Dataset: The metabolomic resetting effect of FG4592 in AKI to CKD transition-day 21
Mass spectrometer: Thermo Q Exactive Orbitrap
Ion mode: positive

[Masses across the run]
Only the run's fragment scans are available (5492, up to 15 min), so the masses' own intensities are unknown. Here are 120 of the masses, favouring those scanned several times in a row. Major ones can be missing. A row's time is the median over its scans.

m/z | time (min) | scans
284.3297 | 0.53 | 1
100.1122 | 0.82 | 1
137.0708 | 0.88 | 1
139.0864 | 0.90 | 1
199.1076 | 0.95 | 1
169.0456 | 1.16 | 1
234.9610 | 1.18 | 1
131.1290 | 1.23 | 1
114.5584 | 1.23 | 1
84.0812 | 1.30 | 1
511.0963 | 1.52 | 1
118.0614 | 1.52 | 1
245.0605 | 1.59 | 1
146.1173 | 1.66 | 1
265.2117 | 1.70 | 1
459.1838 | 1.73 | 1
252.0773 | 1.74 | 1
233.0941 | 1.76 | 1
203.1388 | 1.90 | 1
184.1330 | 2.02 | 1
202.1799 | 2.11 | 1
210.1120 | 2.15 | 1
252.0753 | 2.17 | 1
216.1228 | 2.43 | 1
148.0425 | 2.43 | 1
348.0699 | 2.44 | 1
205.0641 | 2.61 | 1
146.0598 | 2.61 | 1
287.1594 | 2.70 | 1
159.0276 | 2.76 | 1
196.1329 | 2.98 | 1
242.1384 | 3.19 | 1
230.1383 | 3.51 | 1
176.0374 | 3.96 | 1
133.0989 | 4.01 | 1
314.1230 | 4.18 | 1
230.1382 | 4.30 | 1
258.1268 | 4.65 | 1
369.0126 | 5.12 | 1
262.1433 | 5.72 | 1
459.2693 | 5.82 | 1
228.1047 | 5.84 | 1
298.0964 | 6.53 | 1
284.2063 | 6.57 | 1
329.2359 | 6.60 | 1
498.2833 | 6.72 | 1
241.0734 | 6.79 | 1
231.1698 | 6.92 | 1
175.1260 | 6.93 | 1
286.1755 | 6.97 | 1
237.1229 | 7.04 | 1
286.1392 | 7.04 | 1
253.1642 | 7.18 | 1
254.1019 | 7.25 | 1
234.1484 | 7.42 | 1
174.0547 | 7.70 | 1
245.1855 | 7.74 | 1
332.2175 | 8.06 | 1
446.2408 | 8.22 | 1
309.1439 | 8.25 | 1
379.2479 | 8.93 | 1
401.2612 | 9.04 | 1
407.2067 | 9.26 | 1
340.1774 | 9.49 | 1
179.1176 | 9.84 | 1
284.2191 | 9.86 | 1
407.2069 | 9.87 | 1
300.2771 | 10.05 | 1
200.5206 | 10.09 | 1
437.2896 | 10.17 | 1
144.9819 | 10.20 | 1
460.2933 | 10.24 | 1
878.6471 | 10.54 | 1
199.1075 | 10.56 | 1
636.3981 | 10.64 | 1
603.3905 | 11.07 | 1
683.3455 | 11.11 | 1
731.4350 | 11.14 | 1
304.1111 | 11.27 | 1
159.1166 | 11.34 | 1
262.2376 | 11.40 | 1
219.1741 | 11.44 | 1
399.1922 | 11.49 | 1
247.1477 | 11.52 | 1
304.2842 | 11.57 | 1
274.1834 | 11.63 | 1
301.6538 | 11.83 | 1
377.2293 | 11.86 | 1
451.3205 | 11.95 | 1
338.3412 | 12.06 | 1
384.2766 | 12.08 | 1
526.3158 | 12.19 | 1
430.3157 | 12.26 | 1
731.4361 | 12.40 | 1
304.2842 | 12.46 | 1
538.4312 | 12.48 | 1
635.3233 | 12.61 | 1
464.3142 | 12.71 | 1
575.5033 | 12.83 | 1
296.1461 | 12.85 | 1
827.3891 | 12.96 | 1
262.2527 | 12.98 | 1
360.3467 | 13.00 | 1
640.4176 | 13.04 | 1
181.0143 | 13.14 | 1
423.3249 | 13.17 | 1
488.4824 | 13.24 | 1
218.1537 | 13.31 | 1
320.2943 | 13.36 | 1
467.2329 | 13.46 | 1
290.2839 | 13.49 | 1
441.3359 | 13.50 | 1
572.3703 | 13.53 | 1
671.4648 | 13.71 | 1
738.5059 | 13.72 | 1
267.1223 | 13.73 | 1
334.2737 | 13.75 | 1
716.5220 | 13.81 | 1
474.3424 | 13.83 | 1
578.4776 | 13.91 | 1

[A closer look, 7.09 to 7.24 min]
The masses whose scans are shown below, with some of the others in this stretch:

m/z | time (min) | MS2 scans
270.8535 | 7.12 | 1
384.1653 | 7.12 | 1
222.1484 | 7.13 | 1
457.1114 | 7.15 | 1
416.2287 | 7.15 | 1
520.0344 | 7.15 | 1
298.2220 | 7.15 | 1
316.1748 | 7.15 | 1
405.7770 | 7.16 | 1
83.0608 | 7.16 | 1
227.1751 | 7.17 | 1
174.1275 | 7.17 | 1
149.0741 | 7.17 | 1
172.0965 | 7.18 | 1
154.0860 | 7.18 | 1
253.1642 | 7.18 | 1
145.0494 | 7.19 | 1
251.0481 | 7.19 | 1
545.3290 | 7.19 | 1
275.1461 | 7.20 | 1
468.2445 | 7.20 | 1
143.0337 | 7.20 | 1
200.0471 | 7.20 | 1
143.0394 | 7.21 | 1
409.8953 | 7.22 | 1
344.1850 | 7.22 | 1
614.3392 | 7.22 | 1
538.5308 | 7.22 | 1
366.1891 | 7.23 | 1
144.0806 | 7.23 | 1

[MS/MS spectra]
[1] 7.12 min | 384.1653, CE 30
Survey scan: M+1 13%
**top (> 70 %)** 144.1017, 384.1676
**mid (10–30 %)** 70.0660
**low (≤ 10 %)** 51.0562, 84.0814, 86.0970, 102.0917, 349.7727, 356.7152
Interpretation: By mass alone: 102.0917 C5H12NO+, 86.0970 C5H12N+, 84.0814 C5H10N+.

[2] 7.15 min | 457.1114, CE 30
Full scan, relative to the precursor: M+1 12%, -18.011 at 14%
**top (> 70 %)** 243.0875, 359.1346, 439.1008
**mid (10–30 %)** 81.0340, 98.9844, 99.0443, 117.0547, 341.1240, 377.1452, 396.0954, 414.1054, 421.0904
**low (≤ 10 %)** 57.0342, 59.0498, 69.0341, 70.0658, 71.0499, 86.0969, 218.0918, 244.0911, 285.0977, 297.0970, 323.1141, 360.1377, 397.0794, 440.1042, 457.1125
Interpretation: Putatively flavin mononucleotide (C17H21N4O9P, [M+H]+): Cc1cc2nc3c(=O)[nH]c(=O)nc-3n(CC(O)C(O)C(O)COP(=O)(O)O)c2cc1C Isomers are not excluded. Compound class: Flavin nucleotides.
Peaks: m/z 457.1125 C17H22N4O9P+ (precursor); m/z 421.0904 C17H18N4O7P+; m/z 396.0954 C16H19N3O7P+; m/z 377.1452 C17H21N4O6+; m/z 359.1346 C17H19N4O5+; m/z 117.0547 C5H9O3+; m/z 99.0443 C5H7O2+; m/z 98.9844 H4O4P+; m/z 81.0340 C5H5O+; m/z 71.0499 C4H7O+; m/z 70.0658 C4H8N+; m/z 69.0341 C4H5O+; m/z 59.0498 C3H7O+; m/z 57.0342 C3H5O+

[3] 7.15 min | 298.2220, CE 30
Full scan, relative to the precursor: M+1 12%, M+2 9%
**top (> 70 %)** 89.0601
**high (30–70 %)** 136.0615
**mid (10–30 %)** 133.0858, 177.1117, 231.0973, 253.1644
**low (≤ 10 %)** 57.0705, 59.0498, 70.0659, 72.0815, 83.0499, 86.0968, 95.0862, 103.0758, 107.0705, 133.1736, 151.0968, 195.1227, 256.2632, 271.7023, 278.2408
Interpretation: Tentative composition C13H32NO6+. Estimated probability 0.73.
Peaks: m/z 253.1644 C11H25O6+; m/z 195.1227 C8H19O5+; m/z 133.0858 C6H13O3+; m/z 107.0705 C4H11O3+; m/z 89.0601 C4H9O2+

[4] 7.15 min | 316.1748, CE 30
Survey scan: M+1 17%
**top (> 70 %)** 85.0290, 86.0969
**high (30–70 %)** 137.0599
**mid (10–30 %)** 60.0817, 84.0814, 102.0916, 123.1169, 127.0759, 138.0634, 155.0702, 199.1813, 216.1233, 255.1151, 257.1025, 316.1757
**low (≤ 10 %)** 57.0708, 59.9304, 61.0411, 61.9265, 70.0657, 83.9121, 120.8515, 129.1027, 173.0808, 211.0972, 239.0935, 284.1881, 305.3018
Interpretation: acylcarnitine; CAR 8:2;O2; C15H25NO6; [M+H]+.
Peaks: m/z 316.1757 C15H26NO6+ (precursor); m/z 257.1025 C12H17O6+; m/z 216.1233 C10H18NO4+; m/z 211.0972 C11H15O4+; m/z 173.0808 C8H13O4+; m/z 155.0702 C8H11O3+; m/z 137.0599 C8H9O2+; m/z 127.0759 C7H11O2+; m/z 123.1169 C9H15+; m/z 102.0916 C5H12NO+; m/z 86.0969 C5H12N+; m/z 85.0290 C4H5O2+; m/z 84.0814 C5H10N+; m/z 70.0657 C4H8N+; m/z 60.0817 C3H10N+; m/z 57.0708 C4H9+

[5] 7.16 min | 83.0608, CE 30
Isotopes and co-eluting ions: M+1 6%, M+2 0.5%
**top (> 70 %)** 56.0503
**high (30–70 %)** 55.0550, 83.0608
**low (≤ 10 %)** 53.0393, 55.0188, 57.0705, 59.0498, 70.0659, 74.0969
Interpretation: Tentative composition C4H7N2+. Estimated probability 0.83.
Possible structures for C4H6N2 [M+H]+ (probability): Fomepizole, Cc1cn[nH]c1: 0.09; 4-methylimidazole, Cc1cnc[nH]1: 0.07; 1-Methylimidazole, Cn1ccnc1: 0.05; 2-Methylimidazole, Cc1ncc[nH]1: 0.04; something else: 0.75
Peaks: m/z 83.0608 C4H7N2+ (precursor); m/z 56.0503 C3H6N+

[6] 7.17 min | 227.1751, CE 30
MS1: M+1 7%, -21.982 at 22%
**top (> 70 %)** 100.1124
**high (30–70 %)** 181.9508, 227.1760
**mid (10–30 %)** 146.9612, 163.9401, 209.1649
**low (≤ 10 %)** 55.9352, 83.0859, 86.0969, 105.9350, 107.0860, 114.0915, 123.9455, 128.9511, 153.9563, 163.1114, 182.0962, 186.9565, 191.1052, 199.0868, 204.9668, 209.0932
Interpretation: Tentative composition C12H23N2O2+. A better scan would help confirm this. Estimated probability 0.78.
Possible structures for C12H22N2O2 [M+H]+ (probability): 1,8-diazacyclotetradecane-2,7-dione, O=C1CCCCC(=O)NCCCCCCN1: 0.25; 3-(2-methylbutyl)-6-propan-2-ylpiperazine-2,5-dione, CCC(C)CC1NC(=O)C(C(C)C)NC1=O: 0.03; something else: 0.72
Peaks: m/z 227.1760 C12H23N2O2+ (precursor); m/z 209.1649 C12H21N2O+; m/z 163.1114 C11H15O+; m/z 100.1124 C6H14N+

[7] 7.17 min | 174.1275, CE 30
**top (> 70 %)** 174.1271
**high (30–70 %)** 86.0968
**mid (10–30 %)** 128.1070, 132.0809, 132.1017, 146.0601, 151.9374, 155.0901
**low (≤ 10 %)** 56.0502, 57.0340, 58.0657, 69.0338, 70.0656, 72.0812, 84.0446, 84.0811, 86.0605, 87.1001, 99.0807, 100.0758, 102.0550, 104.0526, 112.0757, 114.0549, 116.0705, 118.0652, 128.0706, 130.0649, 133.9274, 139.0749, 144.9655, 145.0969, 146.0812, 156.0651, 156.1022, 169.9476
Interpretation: Tentative composition C12H16N+. The spectrum may be mixed.

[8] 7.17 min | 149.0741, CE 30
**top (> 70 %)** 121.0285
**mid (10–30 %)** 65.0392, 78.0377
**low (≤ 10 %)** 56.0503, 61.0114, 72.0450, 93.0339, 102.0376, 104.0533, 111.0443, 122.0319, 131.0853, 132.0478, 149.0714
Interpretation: Tentative composition C5H13N2OS+. This spectrum alone may not be enough to confirm it. The spectrum may be mixed.

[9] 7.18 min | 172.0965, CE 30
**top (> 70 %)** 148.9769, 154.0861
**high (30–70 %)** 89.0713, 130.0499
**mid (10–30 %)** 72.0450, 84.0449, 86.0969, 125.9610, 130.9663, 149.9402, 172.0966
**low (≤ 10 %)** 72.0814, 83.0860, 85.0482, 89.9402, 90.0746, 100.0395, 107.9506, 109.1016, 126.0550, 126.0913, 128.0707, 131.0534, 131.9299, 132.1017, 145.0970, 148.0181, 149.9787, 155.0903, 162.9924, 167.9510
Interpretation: C8H14NO3+; most likely C8H13NO3 as [M+H]+. No structure assigned. Estimated probability 0.84. The spectrum may be mixed.
Peaks: m/z 172.0966 C8H14NO3+ (precursor); m/z 154.0861 C8H12NO2+; m/z 130.0499 C5H8NO3+; m/z 126.0913 C7H12NO+; m/z 86.0969 C5H12N+; m/z 84.0449 C4H6NO+; m/z 83.0860 C6H11+; m/z 72.0450 C3H6NO+

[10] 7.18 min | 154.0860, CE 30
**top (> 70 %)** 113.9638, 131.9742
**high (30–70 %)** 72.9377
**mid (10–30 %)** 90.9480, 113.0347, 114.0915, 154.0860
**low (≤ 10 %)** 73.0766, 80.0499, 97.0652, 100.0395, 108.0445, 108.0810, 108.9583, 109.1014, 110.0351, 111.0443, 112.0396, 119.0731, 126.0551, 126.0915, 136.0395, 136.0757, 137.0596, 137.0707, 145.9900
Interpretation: Tentative composition C8H12NO2+. Some main peaks are unassigned, so the spectrum may be mixed. The spectrum may be mixed.

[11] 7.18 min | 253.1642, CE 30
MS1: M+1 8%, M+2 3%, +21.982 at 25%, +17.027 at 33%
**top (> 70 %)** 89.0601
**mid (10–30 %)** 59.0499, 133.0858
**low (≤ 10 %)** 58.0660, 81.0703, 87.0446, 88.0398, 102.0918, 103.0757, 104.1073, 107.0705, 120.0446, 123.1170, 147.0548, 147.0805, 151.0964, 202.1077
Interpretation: C11H25O6+; most likely C11H24O6 as [M+H]+. No structure assigned. Estimated probability 0.99. Class: Organooxygen compounds.
Peaks: m/z 133.0858 C6H13O3+; m/z 123.1170 C9H15+; m/z 107.0705 C4H11O3+; m/z 103.0757 C5H11O2+; m/z 89.0601 C4H9O2+; m/z 81.0703 C6H9+; m/z 59.0499 C3H7O+

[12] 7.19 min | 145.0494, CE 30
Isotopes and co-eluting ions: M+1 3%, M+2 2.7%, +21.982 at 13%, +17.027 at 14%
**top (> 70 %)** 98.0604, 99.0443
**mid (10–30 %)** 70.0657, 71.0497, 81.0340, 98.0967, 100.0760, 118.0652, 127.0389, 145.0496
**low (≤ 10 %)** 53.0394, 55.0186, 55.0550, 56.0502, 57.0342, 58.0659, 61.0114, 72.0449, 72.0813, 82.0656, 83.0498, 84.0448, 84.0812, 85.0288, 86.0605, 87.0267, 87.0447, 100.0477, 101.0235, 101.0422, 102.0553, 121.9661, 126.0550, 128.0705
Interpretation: Neutral losses: H2O to 127.0389, CH2O2 to 99.0443, CH2O2 + H2O to 81.0340, C2H2O3 to 71.0497. By mass alone: 127.0389 C6H7O3+, 99.0443 C5H7O2+, 85.0288 C4H5O2+, 84.0448 C4H6NO+, 82.0656 C5H8N+, 81.0340 C5H5O+, 71.0497 C4H7O+.

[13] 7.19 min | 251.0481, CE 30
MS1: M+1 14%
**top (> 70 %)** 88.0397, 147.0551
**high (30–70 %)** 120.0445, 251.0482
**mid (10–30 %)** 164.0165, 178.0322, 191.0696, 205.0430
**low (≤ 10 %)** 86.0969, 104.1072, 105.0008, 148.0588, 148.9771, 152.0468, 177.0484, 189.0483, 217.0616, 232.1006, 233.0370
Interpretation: C11H11N2O3S+; most likely C11H10N2O3S as [M+H]+. No structure assigned. Estimated probability 0.96.
Possible structures for C11H10N2O3S [M+H]+ (probability): O=C(O)C1CSC2(N1)C(=O)Nc1ccccc12: 0.26; O=C(O)C1CSC2Nc3ccccc3C(=O)N21 (in silico): 0.09; something else: 0.65
Peaks: m/z 251.0482 C11H11N2O3S+ (precursor); m/z 205.0430 C10H9N2OS+; m/z 178.0322 C9H8NOS+; m/z 177.0484 C9H9N2S+; m/z 164.0165 C8H6NOS+; m/z 147.0551 C8H7N2O+; m/z 120.0445 C7H6NO+; m/z 105.0008 C3H5O2S+; m/z 88.0397 C3H6NO2+

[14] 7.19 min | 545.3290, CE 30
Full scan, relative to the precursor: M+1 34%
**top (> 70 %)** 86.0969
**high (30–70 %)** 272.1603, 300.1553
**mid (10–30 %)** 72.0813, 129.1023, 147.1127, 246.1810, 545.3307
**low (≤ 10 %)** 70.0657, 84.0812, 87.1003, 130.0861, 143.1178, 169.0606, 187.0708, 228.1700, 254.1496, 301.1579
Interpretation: By mass alone: 147.1127 C6H15N2O2+, 129.1023 C6H13N2O+, 86.0969 C5H12N+, 84.0812 C5H10N+, 72.0813 C4H10N+. Often a marker: 86.0969 (leucine or isoleucine immonium); isomers are possible. Formula candidates: C24H45N6O8+ 0.27.

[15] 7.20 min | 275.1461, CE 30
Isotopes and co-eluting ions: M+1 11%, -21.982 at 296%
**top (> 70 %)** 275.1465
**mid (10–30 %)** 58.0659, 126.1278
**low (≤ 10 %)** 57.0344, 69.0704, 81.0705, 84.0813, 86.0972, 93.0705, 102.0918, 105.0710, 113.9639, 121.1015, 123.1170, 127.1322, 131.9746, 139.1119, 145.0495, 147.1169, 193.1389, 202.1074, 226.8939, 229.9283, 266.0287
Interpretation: Elutes with scan 11, and the two masses fit one molecule, C11H24O6, as [M+H]+ there and [M+Na]+ here. So this ion is probably C11H24NaO6+.

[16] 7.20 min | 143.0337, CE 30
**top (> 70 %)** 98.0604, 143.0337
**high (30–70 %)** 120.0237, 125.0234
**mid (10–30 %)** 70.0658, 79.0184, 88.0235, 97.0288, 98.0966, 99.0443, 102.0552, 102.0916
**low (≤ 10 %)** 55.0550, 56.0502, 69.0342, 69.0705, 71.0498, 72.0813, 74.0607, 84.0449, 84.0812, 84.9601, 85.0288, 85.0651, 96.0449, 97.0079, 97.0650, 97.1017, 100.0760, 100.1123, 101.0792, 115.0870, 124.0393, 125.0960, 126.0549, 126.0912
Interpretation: Neutral losses: H2O to 125.0234. By mass alone: 125.0234 C6H5O3+, 99.0443 C5H7O2+, 97.0288 C5H5O2+, 85.0288 C4H5O2+, 79.0184 C5H3O+. The spectrum may be mixed.

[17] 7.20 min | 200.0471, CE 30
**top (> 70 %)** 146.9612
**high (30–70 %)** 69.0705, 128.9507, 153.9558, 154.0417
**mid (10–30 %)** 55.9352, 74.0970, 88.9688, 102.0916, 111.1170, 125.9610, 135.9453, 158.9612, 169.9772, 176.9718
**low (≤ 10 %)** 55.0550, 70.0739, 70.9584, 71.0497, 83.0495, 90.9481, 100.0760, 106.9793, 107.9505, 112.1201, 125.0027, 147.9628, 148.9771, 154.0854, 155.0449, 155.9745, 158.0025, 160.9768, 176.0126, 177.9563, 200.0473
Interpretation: C9H11ClNO2+; most likely C9H10ClNO2 as [M+H]+. No structure assigned. Some main peaks are unassigned, so the spectrum may be mixed. The spectrum may be mixed.

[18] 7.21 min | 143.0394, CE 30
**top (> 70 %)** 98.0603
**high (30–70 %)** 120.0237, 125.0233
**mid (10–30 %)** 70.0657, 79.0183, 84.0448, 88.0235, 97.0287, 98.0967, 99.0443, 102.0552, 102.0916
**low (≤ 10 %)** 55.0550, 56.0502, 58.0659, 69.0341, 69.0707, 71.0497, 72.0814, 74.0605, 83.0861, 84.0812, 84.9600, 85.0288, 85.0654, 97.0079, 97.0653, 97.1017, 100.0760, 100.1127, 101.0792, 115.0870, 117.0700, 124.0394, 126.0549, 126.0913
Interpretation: By mass alone: 98.0603 C5H8NO+, 84.0448 C4H6NO+, 70.0657 C4H8N+. The spectrum may be mixed.

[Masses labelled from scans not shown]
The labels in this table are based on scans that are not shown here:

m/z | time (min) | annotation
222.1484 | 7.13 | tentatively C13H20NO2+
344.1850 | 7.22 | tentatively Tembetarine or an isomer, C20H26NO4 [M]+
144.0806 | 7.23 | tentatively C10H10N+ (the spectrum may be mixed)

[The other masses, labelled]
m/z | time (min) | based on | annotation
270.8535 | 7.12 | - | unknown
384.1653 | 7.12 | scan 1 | unknown
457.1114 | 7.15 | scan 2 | putatively flavin mononucleotide, C17H21N4O9P [M+H]+
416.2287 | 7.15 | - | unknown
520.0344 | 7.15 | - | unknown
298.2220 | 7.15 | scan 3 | tentatively C13H32NO6+
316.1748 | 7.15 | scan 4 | CAR 8:2;O2, C15H25NO6 [M+H]+
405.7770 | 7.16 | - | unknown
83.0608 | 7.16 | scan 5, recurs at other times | tentatively C4H7N2+ (perhaps background, or a peak's tail)
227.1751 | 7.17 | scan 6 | tentatively C12H23N2O2+
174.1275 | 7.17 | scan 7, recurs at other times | tentatively C12H16N+ (the spectrum may be mixed) (perhaps background, or a peak's tail)
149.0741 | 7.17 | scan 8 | tentatively C5H13N2OS+ (the spectrum may be mixed)
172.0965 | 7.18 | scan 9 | probably C8H13NO3 [M+H]+ (the spectrum may be mixed)
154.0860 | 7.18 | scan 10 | tentatively C8H12NO2+ (the spectrum may be mixed)
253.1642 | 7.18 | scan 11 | probably C11H24O6 [M+H]+
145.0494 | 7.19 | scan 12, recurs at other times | unknown (perhaps background, or a peak's tail)
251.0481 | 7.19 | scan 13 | probably C11H10N2O3S [M+H]+
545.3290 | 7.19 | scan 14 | unknown
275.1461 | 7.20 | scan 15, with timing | probably [M+Na]+ of the molecule that gives 253.1642 (C11H24O6)
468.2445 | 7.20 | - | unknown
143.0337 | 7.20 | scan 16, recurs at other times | unknown (perhaps background, or a peak's tail)
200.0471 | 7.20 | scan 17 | probably C9H10ClNO2 [M+H]+ (the spectrum may be mixed)
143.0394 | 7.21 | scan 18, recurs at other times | unknown (perhaps background, or a peak's tail)
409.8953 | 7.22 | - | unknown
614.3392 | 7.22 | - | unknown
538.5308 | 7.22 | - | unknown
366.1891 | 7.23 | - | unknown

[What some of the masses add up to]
- At 7.18 min, 2 masses probably come from one molecule, C11H24O6: 253.1642 [M+H]+ and 275.1461 [M+Na]+.